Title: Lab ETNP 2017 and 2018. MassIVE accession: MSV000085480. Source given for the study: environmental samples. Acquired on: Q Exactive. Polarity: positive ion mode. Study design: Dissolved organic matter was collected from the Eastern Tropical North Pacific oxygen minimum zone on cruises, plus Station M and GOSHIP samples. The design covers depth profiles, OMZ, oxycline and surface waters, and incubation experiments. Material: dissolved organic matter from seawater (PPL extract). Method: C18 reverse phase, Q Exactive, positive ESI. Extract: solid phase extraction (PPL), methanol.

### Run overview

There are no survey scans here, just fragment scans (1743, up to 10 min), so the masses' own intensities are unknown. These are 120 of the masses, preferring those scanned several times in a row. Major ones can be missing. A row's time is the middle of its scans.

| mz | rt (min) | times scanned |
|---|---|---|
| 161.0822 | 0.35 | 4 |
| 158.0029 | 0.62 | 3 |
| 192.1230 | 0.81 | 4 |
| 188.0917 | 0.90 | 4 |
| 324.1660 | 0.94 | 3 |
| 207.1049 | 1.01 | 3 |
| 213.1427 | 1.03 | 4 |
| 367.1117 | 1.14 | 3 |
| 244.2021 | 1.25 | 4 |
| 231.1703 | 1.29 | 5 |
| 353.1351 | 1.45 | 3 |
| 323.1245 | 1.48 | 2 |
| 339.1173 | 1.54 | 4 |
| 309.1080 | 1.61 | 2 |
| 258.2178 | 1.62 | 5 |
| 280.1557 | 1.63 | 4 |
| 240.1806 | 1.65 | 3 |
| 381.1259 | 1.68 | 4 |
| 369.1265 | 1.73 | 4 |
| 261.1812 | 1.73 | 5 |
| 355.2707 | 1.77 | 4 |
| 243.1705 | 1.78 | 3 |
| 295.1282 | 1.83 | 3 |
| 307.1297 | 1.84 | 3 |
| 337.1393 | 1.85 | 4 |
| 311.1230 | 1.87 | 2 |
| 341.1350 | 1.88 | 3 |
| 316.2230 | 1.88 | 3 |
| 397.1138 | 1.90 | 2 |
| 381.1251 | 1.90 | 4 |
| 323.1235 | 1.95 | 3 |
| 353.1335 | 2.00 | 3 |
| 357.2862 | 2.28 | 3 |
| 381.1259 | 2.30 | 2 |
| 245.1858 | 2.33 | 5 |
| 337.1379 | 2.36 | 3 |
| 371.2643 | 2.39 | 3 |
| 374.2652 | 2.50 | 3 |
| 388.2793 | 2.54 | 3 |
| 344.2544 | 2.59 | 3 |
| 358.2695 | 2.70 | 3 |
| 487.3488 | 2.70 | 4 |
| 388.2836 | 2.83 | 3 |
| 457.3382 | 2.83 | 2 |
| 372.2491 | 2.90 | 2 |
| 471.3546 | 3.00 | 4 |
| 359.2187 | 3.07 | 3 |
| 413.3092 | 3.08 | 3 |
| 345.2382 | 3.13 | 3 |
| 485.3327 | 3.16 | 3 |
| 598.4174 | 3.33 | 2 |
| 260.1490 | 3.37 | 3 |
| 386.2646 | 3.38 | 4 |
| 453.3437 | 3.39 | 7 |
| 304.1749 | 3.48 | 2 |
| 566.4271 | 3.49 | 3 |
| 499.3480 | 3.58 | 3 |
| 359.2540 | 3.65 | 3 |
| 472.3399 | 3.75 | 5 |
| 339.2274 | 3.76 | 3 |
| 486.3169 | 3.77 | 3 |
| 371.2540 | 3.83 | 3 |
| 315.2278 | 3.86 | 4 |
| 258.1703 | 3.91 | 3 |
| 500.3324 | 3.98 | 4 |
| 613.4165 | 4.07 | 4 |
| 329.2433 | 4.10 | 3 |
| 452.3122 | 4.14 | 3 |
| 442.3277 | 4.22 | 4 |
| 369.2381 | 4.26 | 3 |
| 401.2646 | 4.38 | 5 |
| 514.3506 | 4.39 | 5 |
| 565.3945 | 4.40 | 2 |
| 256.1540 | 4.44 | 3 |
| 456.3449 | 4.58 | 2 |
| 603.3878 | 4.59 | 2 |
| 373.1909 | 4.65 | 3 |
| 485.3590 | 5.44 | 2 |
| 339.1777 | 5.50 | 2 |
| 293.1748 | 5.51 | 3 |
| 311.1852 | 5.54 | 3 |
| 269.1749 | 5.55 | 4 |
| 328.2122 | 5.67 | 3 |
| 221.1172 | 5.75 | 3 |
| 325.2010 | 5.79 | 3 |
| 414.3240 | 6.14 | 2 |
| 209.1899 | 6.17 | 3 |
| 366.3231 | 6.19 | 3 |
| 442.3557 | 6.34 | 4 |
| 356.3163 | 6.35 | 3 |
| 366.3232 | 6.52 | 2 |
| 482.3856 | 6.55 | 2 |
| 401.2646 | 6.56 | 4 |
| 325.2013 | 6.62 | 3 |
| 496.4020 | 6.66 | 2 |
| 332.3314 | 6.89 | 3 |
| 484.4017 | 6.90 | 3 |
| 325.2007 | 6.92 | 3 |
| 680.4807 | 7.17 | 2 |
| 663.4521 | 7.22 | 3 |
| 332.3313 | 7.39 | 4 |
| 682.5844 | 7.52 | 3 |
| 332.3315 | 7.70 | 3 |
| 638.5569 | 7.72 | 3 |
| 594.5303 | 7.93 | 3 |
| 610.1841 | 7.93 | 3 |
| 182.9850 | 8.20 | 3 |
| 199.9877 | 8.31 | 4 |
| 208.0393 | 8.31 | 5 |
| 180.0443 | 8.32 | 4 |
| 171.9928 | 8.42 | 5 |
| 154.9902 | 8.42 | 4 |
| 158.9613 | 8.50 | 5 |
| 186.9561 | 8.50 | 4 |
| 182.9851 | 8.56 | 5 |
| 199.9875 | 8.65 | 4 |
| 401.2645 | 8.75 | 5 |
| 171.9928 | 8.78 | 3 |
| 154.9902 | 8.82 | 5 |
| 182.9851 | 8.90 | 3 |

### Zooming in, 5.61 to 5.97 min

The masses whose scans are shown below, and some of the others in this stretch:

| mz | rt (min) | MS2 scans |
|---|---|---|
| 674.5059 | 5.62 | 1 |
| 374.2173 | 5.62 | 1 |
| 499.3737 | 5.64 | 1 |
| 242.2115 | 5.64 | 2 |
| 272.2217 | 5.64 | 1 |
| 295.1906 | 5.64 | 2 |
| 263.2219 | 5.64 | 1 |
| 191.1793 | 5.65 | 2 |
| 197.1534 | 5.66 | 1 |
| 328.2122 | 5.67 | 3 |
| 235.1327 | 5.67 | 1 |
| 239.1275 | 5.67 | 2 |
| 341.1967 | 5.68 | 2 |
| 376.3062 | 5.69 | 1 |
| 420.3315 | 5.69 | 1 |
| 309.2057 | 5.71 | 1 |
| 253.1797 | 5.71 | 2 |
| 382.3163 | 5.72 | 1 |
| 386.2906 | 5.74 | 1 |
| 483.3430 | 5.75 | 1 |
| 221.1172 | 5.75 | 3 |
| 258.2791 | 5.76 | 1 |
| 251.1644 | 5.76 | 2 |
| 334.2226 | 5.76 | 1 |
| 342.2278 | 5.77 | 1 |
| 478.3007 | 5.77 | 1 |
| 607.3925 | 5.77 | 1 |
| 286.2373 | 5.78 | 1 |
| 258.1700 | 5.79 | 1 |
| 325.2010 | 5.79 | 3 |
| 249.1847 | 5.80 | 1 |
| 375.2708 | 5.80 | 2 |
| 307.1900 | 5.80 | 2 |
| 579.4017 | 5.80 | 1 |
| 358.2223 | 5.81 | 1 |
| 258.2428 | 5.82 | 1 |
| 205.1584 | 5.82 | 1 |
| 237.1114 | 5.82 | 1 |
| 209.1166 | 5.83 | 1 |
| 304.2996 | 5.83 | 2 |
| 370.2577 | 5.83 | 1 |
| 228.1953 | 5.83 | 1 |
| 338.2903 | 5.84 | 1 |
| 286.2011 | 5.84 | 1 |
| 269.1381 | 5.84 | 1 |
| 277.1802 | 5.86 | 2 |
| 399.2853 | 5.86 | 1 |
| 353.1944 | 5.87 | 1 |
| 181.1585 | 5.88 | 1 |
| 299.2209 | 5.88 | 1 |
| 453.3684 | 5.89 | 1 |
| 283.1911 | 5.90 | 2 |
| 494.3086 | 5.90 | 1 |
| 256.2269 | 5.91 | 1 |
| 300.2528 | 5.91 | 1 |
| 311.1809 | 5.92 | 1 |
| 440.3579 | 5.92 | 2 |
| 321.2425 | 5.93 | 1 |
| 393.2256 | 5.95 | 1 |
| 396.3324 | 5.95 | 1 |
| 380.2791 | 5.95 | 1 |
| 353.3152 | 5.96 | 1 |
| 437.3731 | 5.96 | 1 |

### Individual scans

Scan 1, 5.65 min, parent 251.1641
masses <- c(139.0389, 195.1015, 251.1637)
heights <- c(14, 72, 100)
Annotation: The ion is C15H23O3+. Class: Benzene and substituted derivatives.
Peaks:
  m/z 251.1637 C15H23O3+ precursor
  m/z 195.1015 C11H15O3+ (loss of C4H8)
  m/z 139.0389 C7H7O3+

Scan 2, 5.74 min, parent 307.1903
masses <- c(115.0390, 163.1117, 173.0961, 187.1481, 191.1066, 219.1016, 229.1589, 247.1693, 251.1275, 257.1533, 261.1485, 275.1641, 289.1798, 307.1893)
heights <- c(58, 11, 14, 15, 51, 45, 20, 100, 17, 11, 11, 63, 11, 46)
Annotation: The ion is C18H27O4+.
Peaks:
  m/z 307.1893 C18H27O4+ precursor
  m/z 289.1798 C18H25O3+ (loss of H2O)
  m/z 275.1641 C17H23O3+ (loss of CH4O)
  m/z 261.1485 C16H21O3+ (loss of C2H6O)
  m/z 257.1533 C17H21O2+
  m/z 251.1275 C14H19O4+ (loss of C4H8)
  m/z 247.1693 C16H23O2+ (loss of C2H4O2)
  m/z 229.1589 C16H21O+ (loss of C2H6O3)
  m/z 219.1016 C13H15O3+ (loss of C5H12O)
  m/z 191.1066 C12H15O2+
  m/z 187.1481 C14H19+
  m/z 173.0961 C12H13O+
  m/z 163.1117 C11H15O+
  m/z 115.0390 C5H7O3+

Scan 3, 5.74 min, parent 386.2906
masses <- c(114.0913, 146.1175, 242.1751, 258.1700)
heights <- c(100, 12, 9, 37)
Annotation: Ion C21H40NO5+, likely [M+H]+ of C21H39NO5; structure open. Class: Fatty Acyls.
Peaks:
  m/z 258.1700 C13H24NO4+
  m/z 242.1751 C13H24NO3+
  m/z 146.1175 C7H16NO2+
  m/z 114.0913 C6H12NO+

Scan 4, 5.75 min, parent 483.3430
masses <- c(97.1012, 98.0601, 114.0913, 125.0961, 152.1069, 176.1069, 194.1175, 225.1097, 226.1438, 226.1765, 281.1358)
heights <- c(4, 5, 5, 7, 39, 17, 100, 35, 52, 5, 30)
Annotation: Tentative composition C26H47N2O6+.
Peaks:
  m/z 226.1438 C12H20NO3+
  m/z 194.1175 C11H16NO2+
  m/z 176.1069 C11H14NO+
  m/z 152.1069 C9H14NO+
  m/z 125.0961 C8H13O+
  m/z 114.0913 C6H12NO+
  m/z 98.0601 C5H8NO+
  m/z 97.1012 C7H13+

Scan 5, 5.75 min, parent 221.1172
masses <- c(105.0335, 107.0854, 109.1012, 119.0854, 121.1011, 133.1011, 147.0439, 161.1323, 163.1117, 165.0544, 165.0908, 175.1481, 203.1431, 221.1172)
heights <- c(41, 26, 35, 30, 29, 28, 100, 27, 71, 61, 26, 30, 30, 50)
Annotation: The ion is C13H17O3+.
Peaks:
  m/z 221.1172 C13H17O3+ precursor
  m/z 165.0908 C10H13O2+ (loss of C3H4O)
  m/z 165.0544 C9H9O3+ (loss of C4H8)
  m/z 163.1117 C11H15O+ (loss of C2H2O2)
  m/z 147.0439 C9H7O2+ (loss of C4H10O)
  m/z 133.1011 C10H13+ (loss of C3H4O3)
  m/z 121.1011 C9H13+
  m/z 119.0854 C9H11+
  m/z 109.1012 C8H13+
  m/z 107.0854 C8H11+
  m/z 105.0335 C7H5O+

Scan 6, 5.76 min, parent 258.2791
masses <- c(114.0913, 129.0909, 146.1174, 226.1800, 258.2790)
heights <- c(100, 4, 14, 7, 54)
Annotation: Tentative composition C16H36NO+.

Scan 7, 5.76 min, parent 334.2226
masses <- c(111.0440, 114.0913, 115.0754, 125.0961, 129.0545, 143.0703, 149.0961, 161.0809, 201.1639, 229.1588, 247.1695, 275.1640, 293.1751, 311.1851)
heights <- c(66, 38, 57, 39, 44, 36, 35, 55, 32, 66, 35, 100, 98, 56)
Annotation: The ion is C16H32NO6+. Class: Fatty Acyls. A better scan would help confirm this.
Peaks:
  m/z 201.1639 C15H21+
  m/z 161.0809 C7H13O4+
  m/z 149.0961 C10H13O+
  m/z 143.0703 C7H11O3+
  m/z 129.0545 C6H9O3+
  m/z 125.0961 C8H13O+
  m/z 115.0754 C6H11O2+
  m/z 111.0440 C6H7O2+

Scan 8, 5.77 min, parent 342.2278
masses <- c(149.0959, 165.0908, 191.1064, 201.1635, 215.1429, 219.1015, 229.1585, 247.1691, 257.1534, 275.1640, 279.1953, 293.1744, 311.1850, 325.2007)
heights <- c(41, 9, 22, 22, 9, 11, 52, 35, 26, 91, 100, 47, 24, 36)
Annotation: Ion C18H32NO5+, likely [M+NH4]+ of C18H28O5; structure open.
Peaks:
  m/z 325.2007 C18H29O5+ (loss of NH3)
  m/z 311.1850 C17H27O5+ (loss of CH5N)
  m/z 293.1744 C17H25O4+
  m/z 279.1953 C17H27O3+ (loss of CH5NO2)
  m/z 275.1640 C17H23O3+
  m/z 257.1534 C17H21O2+
  m/z 247.1691 C16H23O2+
  m/z 229.1585 C16H21O+
  m/z 215.1429 C15H19O+
  m/z 201.1635 C15H21+
  m/z 165.0908 C10H13O2+
  m/z 149.0959 C10H13O+

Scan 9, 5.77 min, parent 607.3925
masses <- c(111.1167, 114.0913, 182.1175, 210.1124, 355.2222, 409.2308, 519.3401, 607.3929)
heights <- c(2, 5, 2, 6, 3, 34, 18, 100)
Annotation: Candidate ion formulas, none certain: C31H56N2NaO8+ 0.43. Low-mass fragments fit 114.0913 C6H12NO+, 111.1167 C8H15+.

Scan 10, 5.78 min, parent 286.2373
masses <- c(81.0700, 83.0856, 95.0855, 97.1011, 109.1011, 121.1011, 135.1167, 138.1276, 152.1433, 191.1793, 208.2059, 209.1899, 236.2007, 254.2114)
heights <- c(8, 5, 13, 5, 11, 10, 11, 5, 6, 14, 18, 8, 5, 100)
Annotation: Ion C16H32NO3+, likely [M+H]+ of C16H31NO3; structure open.
Peaks:
  m/z 254.2114 C15H28NO2+ (loss of CH4O)
  m/z 236.2007 C15H26NO+
  m/z 209.1899 C14H25O+ (loss of C2H7NO2)
  m/z 208.2059 C14H26N+ (loss of C2H6O3)
  m/z 191.1793 C14H23+
  m/z 152.1433 C10H18N+
  m/z 138.1276 C9H16N+
  m/z 135.1167 C10H15+
  m/z 121.1011 C9H13+
  m/z 109.1011 C8H13+
  m/z 97.1011 C7H13+
  m/z 95.0855 C7H11+
  m/z 83.0856 C6H11+
  m/z 81.0700 C6H9+

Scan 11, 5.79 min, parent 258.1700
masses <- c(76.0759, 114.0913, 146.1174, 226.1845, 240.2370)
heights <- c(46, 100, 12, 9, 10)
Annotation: Ion C13H24NO4+, likely [M+H]+ of C13H23NO4; structure open. Class: Fatty Acyls.
Peaks:
  m/z 146.1174 C7H16NO2+
  m/z 114.0913 C6H12NO+
  m/z 76.0759 C3H10NO+

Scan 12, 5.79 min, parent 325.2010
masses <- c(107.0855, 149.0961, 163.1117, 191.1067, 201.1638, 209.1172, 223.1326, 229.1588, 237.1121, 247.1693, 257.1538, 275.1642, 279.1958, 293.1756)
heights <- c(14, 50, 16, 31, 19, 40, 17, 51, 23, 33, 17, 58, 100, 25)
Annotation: Comes out with scan 8, and the two masses fit one molecule, C18H28O5, as [M+NH4]+ there and [M+H]+ here. The ion is then C18H29O5+.
Peaks:
  m/z 293.1756 C17H25O4+ (loss of CH4O)
  m/z 279.1958 C17H27O3+ (loss of CH2O2)
  m/z 275.1642 C17H23O3+
  m/z 257.1538 C17H21O2+
  m/z 247.1693 C16H23O2+ (loss of C2H6O3)
  m/z 237.1121 C13H17O4+ (loss of C5H12O)
  m/z 229.1588 C16H21O+
  m/z 223.1326 C13H19O3+
  m/z 209.1172 C12H17O3+
  m/z 201.1638 C15H21+
  m/z 191.1067 C12H15O2+
  m/z 163.1117 C11H15O+
  m/z 149.0961 C10H13O+
  m/z 107.0855 C8H11+

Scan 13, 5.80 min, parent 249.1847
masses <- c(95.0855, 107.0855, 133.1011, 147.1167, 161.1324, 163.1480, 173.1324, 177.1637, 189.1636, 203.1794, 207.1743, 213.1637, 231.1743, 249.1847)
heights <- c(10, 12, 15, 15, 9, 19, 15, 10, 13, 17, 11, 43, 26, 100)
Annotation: The ion is C16H25O2+.
Peaks:
  m/z 249.1847 C16H25O2+ precursor
  m/z 231.1743 C16H23O+ (loss of H2O)
  m/z 213.1637 C16H21+ (loss of 2 H2O)
  m/z 207.1743 C14H23O+ (loss of C2H2O)
  m/z 203.1794 C15H23+ (loss of CH2O2)
  m/z 189.1636 C14H21+ (loss of C2H4O2)
  m/z 177.1637 C13H21+ (loss of C3H4O2)
  m/z 173.1324 C13H17+ (loss of C3H8O2)
  m/z 163.1480 C12H19+ (loss of C4H6O2)
  m/z 161.1324 C12H17+ (loss of C4H8O2)
  m/z 147.1167 C11H15+
  m/z 133.1011 C10H13+
  m/z 107.0855 C8H11+
  m/z 95.0855 C7H11+

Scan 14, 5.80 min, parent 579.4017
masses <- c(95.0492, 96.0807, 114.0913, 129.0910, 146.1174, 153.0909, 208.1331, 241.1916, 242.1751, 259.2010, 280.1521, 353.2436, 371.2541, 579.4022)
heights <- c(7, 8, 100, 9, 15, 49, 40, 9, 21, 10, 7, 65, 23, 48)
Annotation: Ion C32H55N2O7+, likely [M+H]+ of C32H54N2O7; structure open.
Peaks:
  m/z 579.4022 C32H55N2O7+ precursor
  m/z 371.2541 C19H35N2O5+
  m/z 353.2436 C19H33N2O4+
  m/z 259.2010 C13H27N2O3+
  m/z 242.1751 C13H24NO3+
  m/z 241.1916 C13H25N2O2+
  m/z 208.1331 C12H18NO2+
  m/z 153.0909 C9H13O2+
  m/z 146.1174 C7H16NO2+
  m/z 129.0910 C7H13O2+
  m/z 114.0913 C6H12NO+
  m/z 96.0807 C6H10N+
  m/z 95.0492 C6H7O+

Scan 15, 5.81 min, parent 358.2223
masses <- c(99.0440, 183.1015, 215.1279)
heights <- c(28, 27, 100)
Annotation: Tentative composition C18H32NO6+. Another ion of the same compound would help confirm this.
Peaks:
  m/z 215.1279 C11H19O4+
  m/z 183.1015 C10H15O3+
  m/z 99.0440 C5H7O2+

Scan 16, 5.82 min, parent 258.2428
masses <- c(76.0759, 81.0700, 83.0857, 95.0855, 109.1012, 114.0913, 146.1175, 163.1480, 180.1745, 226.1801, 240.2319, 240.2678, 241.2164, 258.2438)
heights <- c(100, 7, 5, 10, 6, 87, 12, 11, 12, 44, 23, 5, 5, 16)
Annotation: Ion C15H32NO2+, likely [M+H]+ of C15H31NO2; structure open. Class: Fatty Acyls.
Peaks:
  m/z 258.2438 C15H32NO2+ precursor
  m/z 241.2164 C15H29O2+ (loss of NH3)
  m/z 240.2319 C15H30NO+ (loss of H2O)
  m/z 180.1745 C12H22N+
  m/z 163.1480 C12H19+
  m/z 146.1175 C7H16NO2+
  m/z 114.0913 C6H12NO+
  m/z 109.1012 C8H13+
  m/z 95.0855 C7H11+
  m/z 83.0857 C6H11+
  m/z 81.0700 C6H9+
  m/z 76.0759 C3H10NO+

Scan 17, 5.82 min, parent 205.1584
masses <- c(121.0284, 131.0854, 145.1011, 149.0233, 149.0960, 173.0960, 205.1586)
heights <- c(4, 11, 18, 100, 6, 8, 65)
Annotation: The ion is C14H21O+. Some main peaks are unassigned, so the spectrum may be mixed.

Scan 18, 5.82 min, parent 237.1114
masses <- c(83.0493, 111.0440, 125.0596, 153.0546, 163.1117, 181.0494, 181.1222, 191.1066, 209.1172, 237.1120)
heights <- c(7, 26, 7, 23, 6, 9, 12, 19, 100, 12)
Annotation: The ion is C13H17O4+.
Peaks:
  m/z 237.1120 C13H17O4+ precursor
  m/z 209.1172 C12H17O3+ (loss of CO)
  m/z 191.1066 C12H15O2+ (loss of CH2O2)
  m/z 181.1222 C11H17O2+ (loss of C2O2)
  m/z 181.0494 C9H9O4+ (loss of C4H8)
  m/z 163.1117 C11H15O+ (loss of C2H2O3)
  m/z 153.0546 C8H9O3+ (loss of C5H8O)
  m/z 125.0596 C7H9O2+
  m/z 111.0440 C6H7O2+
  m/z 83.0493 C5H7O+

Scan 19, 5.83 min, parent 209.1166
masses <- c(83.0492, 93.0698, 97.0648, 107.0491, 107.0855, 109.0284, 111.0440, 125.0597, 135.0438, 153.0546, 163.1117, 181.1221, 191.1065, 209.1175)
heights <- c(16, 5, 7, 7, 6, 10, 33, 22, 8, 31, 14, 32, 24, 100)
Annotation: The ion is C12H17O3+.
Peaks:
  m/z 209.1175 C12H17O3+ precursor
  m/z 191.1065 C12H15O2+ (loss of H2O)
  m/z 181.1221 C11H17O2+ (loss of CO)
  m/z 163.1117 C11H15O+ (loss of CH2O2)
  m/z 153.0546 C8H9O3+ (loss of C4H8)
  m/z 135.0438 C8H7O2+ (loss of C4H10O)
  m/z 125.0597 C7H9O2+ (loss of C5H8O)
  m/z 111.0440 C6H7O2+ (loss of C6H10O)
  m/z 109.0284 C6H5O2+
  m/z 107.0855 C8H11+
  m/z 107.0491 C7H7O+
  m/z 97.0648 C6H9O+
  m/z 93.0698 C7H9+
  m/z 83.0492 C5H7O+

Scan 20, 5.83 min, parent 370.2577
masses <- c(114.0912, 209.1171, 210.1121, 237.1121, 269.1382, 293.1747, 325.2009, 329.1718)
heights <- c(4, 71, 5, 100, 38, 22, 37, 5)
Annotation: Tentative composition C20H36NO5+.
Peaks:
  m/z 325.2009 C18H29O5+ (loss of C2H7N)
  m/z 293.1747 C17H25O4+
  m/z 269.1382 C14H21O5+
  m/z 210.1121 C11H16NO3+
  m/z 209.1171 C12H17O3+

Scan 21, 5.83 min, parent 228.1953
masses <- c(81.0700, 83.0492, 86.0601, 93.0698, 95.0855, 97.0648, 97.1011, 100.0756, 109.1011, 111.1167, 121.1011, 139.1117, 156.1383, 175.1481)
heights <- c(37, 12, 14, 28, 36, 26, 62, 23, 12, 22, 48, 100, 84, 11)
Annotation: Ion C13H26NO2+, likely [M+H]+ of C13H25NO2; structure open.
Peaks:
  m/z 175.1481 C13H19+ (loss of 2 H2O + NH3)
  m/z 156.1383 C9H18NO+ (loss of C4H8O)
  m/z 139.1117 C9H15O+ (loss of C4H11NO)
  m/z 121.1011 C9H13+
  m/z 111.1167 C8H15+
  m/z 109.1011 C8H13+
  m/z 100.0756 C5H10NO+
  m/z 97.1011 C7H13+
  m/z 97.0648 C6H9O+
  m/z 95.0855 C7H11+
  m/z 93.0698 C7H9+
  m/z 86.0601 C4H8NO+
  m/z 83.0492 C5H7O+
  m/z 81.0700 C6H9+

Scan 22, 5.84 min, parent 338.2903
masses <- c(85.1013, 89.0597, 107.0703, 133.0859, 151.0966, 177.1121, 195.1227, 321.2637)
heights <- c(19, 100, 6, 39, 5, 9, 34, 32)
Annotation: Ion C17H40NO5+, likely [M+NH4]+ of C17H36O5; structure open. Class: Organooxygen compounds.
Peaks:
  m/z 321.2637 C17H37O5+ (loss of NH3)
  m/z 195.1227 C8H19O5+
  m/z 151.0966 C6H15O4+
  m/z 107.0703 C4H11O3+
  m/z 85.1013 C6H13+
Structure candidates for C17H36O5 [M+NH4]+, most likely first:
  2-[2-[2-(2-nonoxyethoxy)ethoxy]ethoxy]ethanol, CCCCCCCCCOCCOCCOCCOCCO: 34%
  2-[2-[2-[2-(7-methyloctoxy)ethoxy]ethoxy]ethoxy]ethanol, CC(C)CCCCCCOCCOCCOCCOCCO: 6%
  none of these: 60%

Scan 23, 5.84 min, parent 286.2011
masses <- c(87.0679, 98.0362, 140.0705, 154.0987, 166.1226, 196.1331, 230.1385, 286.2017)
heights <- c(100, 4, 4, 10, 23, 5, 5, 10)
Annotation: The ion is C15H28NO4+.
Peaks:
  m/z 286.2017 C15H28NO4+ precursor
  m/z 230.1385 C11H20NO4+ (loss of C4H8)
  m/z 196.1331 C11H18NO2+ (loss of C4H10O2)
  m/z 166.1226 C10H16NO+
  m/z 140.0705 C7H10NO2+

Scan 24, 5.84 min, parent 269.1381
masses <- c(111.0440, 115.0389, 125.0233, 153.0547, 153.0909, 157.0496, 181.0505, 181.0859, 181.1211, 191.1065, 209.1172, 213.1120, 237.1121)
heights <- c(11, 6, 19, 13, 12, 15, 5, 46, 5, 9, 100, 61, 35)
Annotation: The ion is C14H21O5+.
Peaks:
  m/z 237.1121 C13H17O4+ (loss of CH4O)
  m/z 213.1120 C11H17O4+ (loss of C3H4O)
  m/z 209.1172 C12H17O3+ (loss of C2H4O2)
  m/z 191.1065 C12H15O2+ (loss of C2H6O3)
  m/z 181.0859 C10H13O3+ (loss of C4H8O2)
  m/z 181.0505 C9H9O4+ (loss of C5H12O)
  m/z 157.0496 C7H9O4+
  m/z 153.0909 C9H13O2+
  m/z 153.0547 C8H9O3+
  m/z 125.0233 C6H5O3+
  m/z 115.0389 C5H7O3+
  m/z 111.0440 C6H7O2+

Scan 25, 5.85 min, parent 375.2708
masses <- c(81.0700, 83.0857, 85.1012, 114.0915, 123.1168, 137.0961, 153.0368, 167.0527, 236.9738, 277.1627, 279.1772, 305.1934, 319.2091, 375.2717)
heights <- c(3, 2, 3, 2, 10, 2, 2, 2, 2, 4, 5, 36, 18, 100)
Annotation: Losses from the precursor: C4H8 to 319.2091. Low-mass fragments fit 137.0961 C9H13O+, 123.1168 C9H15+, 114.0915 C6H12NO+, 85.1012 C6H13+, 83.0857 C6H11+, 81.0700 C6H9+.

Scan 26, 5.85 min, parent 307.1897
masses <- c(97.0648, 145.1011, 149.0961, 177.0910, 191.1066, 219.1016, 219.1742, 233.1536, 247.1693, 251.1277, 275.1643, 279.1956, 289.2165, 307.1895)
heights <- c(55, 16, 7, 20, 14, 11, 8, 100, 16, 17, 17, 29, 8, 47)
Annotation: The ion is C18H27O4+.
Peaks:
  m/z 307.1895 C18H27O4+ precursor
  m/z 279.1956 C17H27O3+ (loss of CO)
  m/z 275.1643 C17H23O3+ (loss of CH4O)
  m/z 251.1277 C14H19O4+ (loss of C4H8)
  m/z 247.1693 C16H23O2+ (loss of C2H4O2)
  m/z 233.1536 C15H21O2+ (loss of C3H6O2)
  m/z 219.1742 C15H23O+ (loss of C3H4O3)
  m/z 219.1016 C13H15O3+ (loss of C5H12O)
  m/z 191.1066 C12H15O2+
  m/z 177.0910 C11H13O2+
  m/z 149.0961 C10H13O+
  m/z 145.1011 C11H13+
  m/z 97.0648 C6H9O+

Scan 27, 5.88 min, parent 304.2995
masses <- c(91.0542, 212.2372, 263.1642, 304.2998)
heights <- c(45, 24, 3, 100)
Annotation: [M]+ of C21H38N: Benzododecinium, CCCCCCCCCCCC[N+](C)(C)Cc1ccccc1, or an isomer much like it. Class: Benzene and substituted derivatives.
Peaks:
  m/z 304.2998 C21H38N+ precursor
  m/z 212.2372 C14H30N+ (loss of C7H8)
  m/z 91.0542 C7H7+

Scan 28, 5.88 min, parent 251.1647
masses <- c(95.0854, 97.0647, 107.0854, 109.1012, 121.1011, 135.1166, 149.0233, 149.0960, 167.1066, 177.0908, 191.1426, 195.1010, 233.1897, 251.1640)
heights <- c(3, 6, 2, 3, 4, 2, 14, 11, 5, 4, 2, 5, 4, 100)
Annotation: The ion is C15H23O3+.
Peaks:
  m/z 251.1640 C15H23O3+ precursor
  m/z 195.1010 C11H15O3+ (loss of C4H8)
  m/z 191.1426 C13H19O+ (loss of C2H4O2)
  m/z 177.0908 C11H13O2+ (loss of C4H10O)
  m/z 167.1066 C10H15O2+ (loss of C5H8O)
  m/z 149.0960 C10H13O+
  m/z 135.1166 C10H15+
  m/z 121.1011 C9H13+
  m/z 109.1012 C8H13+
  m/z 107.0854 C8H11+
  m/z 97.0647 C6H9O+
  m/z 95.0854 C7H11+

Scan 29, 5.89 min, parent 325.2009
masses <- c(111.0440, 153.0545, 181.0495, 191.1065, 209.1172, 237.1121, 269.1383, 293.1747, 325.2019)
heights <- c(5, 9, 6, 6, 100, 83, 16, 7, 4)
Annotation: Comes out with scan 8, and the two masses fit one molecule, C18H28O5, as [M+NH4]+ there and [M+H]+ here. So this ion is probably C18H29O5+.
Peaks:
  m/z 325.2019 C18H29O5+ precursor
  m/z 293.1747 C17H25O4+ (loss of CH4O)
  m/z 269.1383 C14H21O5+ (loss of C4H8)
  m/z 237.1121 C13H17O4+ (loss of C5H12O)
  m/z 209.1172 C12H17O3+
  m/z 191.1065 C12H15O2+
  m/z 181.0495 C9H9O4+
  m/z 153.0545 C8H9O3+
  m/z 111.0440 C6H7O2+

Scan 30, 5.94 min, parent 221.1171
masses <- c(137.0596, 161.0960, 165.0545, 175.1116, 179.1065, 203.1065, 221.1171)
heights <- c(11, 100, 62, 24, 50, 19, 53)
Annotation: The ion is C13H17O3+.
Peaks:
  m/z 221.1171 C13H17O3+ precursor
  m/z 203.1065 C13H15O2+ (loss of H2O)
  m/z 179.1065 C11H15O2+ (loss of C2H2O)
  m/z 175.1116 C12H15O+ (loss of CH2O2)
  m/z 165.0545 C9H9O3+ (loss of C4H8)
  m/z 161.0960 C11H13O+ (loss of C2H4O2)
  m/z 137.0596 C8H9O2+ (loss of C5H8O)

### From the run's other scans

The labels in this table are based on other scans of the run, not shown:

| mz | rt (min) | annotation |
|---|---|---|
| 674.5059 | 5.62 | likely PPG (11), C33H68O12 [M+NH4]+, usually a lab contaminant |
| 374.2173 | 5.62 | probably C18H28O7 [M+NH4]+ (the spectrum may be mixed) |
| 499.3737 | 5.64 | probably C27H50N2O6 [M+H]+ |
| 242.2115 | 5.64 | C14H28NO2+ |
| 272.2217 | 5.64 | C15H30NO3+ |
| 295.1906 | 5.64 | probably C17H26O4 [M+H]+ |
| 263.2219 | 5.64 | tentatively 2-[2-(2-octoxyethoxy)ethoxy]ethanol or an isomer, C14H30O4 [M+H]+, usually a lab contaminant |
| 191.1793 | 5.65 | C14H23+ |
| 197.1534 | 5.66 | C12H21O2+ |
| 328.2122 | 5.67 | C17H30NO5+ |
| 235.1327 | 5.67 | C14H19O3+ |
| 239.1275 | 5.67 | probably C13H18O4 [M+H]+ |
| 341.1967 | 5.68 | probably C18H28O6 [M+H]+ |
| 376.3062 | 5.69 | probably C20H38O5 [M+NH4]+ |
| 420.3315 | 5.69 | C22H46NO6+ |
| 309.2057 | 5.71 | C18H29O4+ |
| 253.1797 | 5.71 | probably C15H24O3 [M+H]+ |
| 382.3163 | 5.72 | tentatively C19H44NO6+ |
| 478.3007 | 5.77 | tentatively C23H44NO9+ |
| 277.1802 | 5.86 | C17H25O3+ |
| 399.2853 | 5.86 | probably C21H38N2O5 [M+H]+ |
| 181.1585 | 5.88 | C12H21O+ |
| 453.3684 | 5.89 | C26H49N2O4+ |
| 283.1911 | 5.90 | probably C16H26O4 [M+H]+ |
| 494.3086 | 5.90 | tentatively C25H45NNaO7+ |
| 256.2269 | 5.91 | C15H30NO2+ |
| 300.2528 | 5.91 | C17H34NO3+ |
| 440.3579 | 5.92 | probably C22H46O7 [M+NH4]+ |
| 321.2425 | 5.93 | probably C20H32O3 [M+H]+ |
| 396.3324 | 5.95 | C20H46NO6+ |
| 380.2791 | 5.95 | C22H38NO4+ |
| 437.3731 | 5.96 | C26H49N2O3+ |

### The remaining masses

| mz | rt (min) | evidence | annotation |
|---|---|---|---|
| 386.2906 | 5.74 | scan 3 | probably C21H39NO5 [M+H]+ |
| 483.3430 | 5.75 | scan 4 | tentatively C26H47N2O6+ |
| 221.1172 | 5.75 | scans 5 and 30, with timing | probably [M+H-H2O]+ of the molecule that gives 239.1275 (C13H18O4) |
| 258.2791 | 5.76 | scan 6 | tentatively C16H36NO+ |
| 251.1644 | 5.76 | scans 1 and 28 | C15H23O3+ |
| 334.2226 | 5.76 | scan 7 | probably C16H32NO6+ |
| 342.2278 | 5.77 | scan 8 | probably C18H28O5 [M+NH4]+ |
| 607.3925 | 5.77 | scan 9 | unknown |
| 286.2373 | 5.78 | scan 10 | probably C16H31NO3 [M+H]+ |
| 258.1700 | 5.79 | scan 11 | probably C13H23NO4 [M+H]+ |
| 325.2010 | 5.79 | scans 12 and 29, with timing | probably [M+H]+ of the molecule that gives 342.2278 (C18H28O5) |
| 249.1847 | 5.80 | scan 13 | C16H25O2+ |
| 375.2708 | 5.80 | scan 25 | unknown |
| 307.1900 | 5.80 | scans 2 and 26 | C18H27O4+ |
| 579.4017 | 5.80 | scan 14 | probably C32H54N2O7 [M+H]+ |
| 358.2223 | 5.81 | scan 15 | tentatively C18H32NO6+ |
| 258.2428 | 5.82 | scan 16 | probably C15H31NO2 [M+H]+ |
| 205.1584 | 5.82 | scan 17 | probably C14H21O+ (the spectrum may be mixed) |
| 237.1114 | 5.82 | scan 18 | C13H17O4+ |
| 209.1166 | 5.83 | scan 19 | C12H17O3+ |
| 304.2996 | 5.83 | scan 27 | Benzododecinium or an isomer, C21H38N [M]+, usually a lab contaminant |
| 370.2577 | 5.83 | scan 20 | tentatively C20H36NO5+ |
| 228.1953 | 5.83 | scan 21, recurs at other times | probably C13H25NO2 [M+H]+ (perhaps background, or a peak's tail) |
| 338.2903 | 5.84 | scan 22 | probably C17H36O5 [M+NH4]+ |
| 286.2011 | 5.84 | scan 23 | C15H28NO4+ |
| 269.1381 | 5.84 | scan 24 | C14H21O5+ |
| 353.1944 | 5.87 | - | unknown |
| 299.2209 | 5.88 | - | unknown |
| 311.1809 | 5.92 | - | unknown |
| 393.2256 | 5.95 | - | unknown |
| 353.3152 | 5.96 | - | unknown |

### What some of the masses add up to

- At 5.67 min, 2 masses probably come from one molecule, C13H18O4: 239.1275 [M+H]+ and 221.1172 [M+H-H2O]+.
- At 5.77 min, 2 masses probably come from one molecule, C18H28O5: 342.2278 [M+NH4]+ and 325.2010 [M+H]+.